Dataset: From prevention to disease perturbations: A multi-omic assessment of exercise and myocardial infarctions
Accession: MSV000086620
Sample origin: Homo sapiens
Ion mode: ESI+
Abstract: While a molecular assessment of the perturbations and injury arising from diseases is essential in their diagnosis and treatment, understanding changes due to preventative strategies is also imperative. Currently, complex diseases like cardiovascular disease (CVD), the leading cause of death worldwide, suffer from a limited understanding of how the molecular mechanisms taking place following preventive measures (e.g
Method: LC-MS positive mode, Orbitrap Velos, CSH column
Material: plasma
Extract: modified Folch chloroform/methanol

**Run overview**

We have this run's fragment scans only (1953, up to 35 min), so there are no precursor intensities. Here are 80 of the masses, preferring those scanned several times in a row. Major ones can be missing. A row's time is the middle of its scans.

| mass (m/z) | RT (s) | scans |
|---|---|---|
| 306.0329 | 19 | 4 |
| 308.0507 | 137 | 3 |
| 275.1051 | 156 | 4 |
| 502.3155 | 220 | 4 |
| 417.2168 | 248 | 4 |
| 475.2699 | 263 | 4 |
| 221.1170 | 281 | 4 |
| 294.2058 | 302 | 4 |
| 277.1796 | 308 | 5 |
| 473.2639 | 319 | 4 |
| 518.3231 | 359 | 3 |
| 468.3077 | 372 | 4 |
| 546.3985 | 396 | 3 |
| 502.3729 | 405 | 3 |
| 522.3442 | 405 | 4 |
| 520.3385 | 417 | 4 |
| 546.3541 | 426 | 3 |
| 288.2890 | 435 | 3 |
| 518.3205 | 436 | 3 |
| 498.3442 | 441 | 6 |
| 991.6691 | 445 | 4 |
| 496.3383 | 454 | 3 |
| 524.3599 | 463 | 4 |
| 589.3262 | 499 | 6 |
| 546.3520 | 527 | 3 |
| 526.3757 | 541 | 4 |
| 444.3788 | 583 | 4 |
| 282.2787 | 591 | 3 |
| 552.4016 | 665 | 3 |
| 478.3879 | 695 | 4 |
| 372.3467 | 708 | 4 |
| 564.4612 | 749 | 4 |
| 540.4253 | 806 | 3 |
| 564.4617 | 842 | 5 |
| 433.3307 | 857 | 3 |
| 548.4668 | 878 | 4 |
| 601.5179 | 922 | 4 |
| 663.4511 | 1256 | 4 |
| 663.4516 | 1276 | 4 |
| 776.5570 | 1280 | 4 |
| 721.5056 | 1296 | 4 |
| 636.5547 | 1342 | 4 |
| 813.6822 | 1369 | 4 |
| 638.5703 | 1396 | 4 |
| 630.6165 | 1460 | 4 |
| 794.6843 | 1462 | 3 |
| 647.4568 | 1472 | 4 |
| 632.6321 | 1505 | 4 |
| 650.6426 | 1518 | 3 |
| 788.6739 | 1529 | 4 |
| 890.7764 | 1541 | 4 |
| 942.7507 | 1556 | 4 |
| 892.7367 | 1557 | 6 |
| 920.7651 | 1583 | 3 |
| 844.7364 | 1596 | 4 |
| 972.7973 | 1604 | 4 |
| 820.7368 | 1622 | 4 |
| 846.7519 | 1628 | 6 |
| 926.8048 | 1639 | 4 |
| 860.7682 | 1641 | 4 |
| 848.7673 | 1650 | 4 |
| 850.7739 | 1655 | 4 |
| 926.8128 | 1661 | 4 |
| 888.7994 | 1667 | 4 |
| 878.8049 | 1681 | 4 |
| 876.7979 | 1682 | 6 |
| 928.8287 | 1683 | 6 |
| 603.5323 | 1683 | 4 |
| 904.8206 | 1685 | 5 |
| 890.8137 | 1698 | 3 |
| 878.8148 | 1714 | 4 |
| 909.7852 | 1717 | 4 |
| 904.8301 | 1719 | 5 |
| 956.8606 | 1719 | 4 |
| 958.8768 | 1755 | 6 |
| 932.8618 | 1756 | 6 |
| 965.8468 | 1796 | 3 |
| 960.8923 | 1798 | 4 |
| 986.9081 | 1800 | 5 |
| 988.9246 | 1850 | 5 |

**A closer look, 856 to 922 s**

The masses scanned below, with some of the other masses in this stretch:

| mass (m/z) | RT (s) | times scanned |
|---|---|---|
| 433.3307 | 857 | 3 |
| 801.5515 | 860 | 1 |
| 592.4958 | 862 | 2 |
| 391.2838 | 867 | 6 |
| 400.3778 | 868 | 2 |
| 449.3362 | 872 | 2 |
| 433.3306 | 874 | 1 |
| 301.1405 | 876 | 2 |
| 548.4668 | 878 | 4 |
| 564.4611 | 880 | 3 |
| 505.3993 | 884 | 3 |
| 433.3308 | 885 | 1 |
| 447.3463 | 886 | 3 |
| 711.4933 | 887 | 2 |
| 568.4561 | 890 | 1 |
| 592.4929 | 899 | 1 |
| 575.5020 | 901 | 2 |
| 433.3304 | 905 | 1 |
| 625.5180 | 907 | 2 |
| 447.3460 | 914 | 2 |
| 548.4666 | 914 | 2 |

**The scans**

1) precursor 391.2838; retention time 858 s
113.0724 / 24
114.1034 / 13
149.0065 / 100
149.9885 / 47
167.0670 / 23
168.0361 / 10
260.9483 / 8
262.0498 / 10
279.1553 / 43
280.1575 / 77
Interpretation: Tentative composition C24H39O4+. Much of the strong signal is not assigned to this ion.

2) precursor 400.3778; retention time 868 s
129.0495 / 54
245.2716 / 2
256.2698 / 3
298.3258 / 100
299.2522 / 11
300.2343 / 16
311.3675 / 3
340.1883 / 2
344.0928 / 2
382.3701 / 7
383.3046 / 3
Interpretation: Tentative composition C24H50NO3+.

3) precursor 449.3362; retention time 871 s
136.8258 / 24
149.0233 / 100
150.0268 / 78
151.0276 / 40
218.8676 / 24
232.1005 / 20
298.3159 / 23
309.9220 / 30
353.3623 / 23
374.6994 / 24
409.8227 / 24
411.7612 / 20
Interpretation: Tentative composition C26H45N2O4+. This scan alone may not settle the call.

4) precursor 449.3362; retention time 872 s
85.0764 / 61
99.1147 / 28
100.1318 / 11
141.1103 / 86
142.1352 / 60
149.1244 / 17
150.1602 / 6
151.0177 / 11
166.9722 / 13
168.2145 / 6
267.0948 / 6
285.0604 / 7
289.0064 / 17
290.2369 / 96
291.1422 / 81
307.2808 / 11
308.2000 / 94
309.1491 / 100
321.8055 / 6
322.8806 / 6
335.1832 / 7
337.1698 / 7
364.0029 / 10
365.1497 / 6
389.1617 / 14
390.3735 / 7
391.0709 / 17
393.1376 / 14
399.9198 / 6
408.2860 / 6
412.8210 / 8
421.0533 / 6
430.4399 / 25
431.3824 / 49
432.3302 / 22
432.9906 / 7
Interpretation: Tentative composition C26H45N2O4+. This scan alone may not settle the call. Much of the strong signal is not assigned to this ion.

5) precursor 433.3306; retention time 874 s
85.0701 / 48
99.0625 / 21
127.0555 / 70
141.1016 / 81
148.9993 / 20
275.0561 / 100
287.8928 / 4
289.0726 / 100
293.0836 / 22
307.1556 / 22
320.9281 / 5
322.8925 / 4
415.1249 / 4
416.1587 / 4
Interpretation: Tentative composition C27H45O4+. This scan alone may not settle the call. Much of the strong signal is not assigned to this ion.

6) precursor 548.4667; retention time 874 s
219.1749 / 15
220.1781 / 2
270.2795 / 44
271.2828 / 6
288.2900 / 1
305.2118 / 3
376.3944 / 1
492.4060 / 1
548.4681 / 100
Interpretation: Candidate ion formulas, none certain: C34H62NO4+ 0.89. If C34H62NO4+: fragments: 305.2118 C19H29O3+, 270.2795 C17H36NO+, 219.1749 C15H23O+.

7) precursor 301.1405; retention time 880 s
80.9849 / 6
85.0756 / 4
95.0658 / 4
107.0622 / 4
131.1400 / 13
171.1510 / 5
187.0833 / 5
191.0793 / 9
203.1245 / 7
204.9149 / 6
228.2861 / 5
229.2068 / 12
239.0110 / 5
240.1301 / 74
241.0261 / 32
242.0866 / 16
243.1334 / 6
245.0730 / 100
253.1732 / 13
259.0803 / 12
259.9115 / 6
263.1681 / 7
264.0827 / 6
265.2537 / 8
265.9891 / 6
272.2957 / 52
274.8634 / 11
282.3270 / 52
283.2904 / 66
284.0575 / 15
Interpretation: Tentative composition C16H22NaO4+. This scan alone may not settle the call.

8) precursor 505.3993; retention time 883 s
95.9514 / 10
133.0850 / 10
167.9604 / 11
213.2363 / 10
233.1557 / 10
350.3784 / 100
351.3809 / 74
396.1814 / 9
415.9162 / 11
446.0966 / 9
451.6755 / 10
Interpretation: Tentative composition C30H53N2O4+. This scan alone may not settle the call. Confidence 0.72.
Peaks: 350.3784 = C24H48N+ loss of C6H5NO4
Candidates for C30H52N2O4 [M+H]+, with the chance of each: N-epsilon-Lithocholyllysine, CC(CCC(=O)NCCCCC(N)C(=O)O)C1CCC2C3CCC4CC(O)CCC4(C)C3CCC12C, p=10%; none of these, p=90%

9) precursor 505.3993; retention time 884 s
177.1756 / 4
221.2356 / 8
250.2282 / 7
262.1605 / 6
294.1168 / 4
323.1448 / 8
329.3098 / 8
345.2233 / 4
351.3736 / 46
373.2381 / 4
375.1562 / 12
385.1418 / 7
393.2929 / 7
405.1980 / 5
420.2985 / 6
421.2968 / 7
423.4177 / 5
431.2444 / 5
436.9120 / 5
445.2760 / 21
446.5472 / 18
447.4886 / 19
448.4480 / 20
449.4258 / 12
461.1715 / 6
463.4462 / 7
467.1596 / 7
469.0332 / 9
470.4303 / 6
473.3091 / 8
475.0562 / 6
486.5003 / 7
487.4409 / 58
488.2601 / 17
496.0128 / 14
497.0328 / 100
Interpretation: Tentative composition C30H53N2O4+. This scan alone may not settle the call. Much of the strong signal is not assigned to this ion.

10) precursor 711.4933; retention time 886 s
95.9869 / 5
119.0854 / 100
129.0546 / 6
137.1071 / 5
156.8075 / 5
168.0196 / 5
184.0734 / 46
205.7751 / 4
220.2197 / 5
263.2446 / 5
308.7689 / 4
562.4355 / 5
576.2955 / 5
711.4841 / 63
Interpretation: Fragments with one fitting formula: 137.1071 C8H13N2+, 129.0546 C6H9O3+, 119.0854 C9H11+.

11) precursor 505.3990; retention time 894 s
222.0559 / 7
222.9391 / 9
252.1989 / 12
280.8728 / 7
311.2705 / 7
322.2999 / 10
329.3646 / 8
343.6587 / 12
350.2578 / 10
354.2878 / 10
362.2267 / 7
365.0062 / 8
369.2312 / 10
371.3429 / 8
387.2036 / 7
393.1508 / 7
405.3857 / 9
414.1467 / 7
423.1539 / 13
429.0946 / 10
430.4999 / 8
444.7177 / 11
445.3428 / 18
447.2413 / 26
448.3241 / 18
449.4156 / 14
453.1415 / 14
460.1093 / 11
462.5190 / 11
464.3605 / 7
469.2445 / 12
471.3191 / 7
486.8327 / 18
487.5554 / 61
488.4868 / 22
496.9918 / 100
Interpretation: Tentative composition C30H53N2O4+. This scan alone may not settle the call. Much of the strong signal is not assigned to this ion.

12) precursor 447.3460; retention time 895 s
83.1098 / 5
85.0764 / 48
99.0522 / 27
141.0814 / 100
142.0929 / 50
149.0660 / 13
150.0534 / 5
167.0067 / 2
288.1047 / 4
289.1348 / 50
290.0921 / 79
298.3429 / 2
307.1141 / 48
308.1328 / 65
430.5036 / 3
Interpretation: Tentative composition C28H47O4+. This scan alone may not settle the call. Much of the strong signal is not assigned to this ion.

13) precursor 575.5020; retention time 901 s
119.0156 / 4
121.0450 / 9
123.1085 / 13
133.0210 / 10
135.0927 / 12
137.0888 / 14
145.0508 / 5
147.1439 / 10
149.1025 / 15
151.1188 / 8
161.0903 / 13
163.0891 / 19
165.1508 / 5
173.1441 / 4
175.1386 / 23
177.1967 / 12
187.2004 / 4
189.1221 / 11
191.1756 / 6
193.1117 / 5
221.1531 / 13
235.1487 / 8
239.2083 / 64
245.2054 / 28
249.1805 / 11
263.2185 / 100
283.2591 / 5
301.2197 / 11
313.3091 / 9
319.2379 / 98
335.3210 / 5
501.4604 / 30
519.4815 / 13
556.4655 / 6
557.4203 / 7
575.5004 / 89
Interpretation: Tentative composition C37H67O4+. This scan alone may not settle the call. Much of the strong signal is not assigned to this ion.

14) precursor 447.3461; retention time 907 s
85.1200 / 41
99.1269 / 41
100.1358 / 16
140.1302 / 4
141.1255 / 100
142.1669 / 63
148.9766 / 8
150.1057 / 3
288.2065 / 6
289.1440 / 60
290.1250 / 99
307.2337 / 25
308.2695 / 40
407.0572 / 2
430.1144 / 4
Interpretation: Tentative composition C28H47O4+. This scan alone may not settle the call. Much of the strong signal is not assigned to this ion.

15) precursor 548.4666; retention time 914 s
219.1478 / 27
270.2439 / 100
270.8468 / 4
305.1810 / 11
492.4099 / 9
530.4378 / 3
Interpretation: Candidate ion formulas, none certain: C34H62NO4+ 0.38.

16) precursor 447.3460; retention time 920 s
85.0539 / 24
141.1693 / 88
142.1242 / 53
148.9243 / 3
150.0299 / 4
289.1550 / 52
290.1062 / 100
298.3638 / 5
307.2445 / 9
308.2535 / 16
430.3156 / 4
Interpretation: Tentative composition C28H47O4+. This scan alone may not settle the call. Much of the strong signal is not assigned to this ion.

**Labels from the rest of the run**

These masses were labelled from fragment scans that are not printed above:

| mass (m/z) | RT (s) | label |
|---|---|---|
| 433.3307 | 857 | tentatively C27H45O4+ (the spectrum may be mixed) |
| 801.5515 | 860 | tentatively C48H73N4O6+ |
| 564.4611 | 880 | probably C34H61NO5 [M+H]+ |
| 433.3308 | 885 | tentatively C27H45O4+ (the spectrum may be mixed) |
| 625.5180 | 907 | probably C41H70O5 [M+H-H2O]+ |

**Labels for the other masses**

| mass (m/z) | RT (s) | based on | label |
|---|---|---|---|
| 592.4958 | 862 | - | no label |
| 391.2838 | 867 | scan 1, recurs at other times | tentatively C24H39O4+ (the spectrum may be mixed) (perhaps background, or a peak's tail) |
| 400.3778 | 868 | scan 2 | tentatively C24H50NO3+ |
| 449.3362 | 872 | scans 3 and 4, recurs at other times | tentatively C26H45N2O4+ (perhaps background, or a peak's tail) |
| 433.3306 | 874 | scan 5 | tentatively C27H45O4+ (the spectrum may be mixed) |
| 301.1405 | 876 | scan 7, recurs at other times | tentatively C16H22NaO4+ (perhaps background, or a peak's tail) |
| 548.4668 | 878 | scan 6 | no label |
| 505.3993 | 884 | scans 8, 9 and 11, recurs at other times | tentatively C30H53N2O4+ (perhaps background, or a peak's tail) |
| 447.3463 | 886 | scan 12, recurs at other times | tentatively C28H47O4+ (the spectrum may be mixed) (perhaps background, or a peak's tail) |
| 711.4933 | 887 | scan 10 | no label |
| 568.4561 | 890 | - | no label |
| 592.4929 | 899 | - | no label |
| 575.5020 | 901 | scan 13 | tentatively C37H67O4+ (the spectrum may be mixed) |
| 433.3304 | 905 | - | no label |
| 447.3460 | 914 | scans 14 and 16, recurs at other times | tentatively C28H47O4+ (the spectrum may be mixed) (perhaps background, or a peak's tail) |
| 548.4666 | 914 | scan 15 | no label |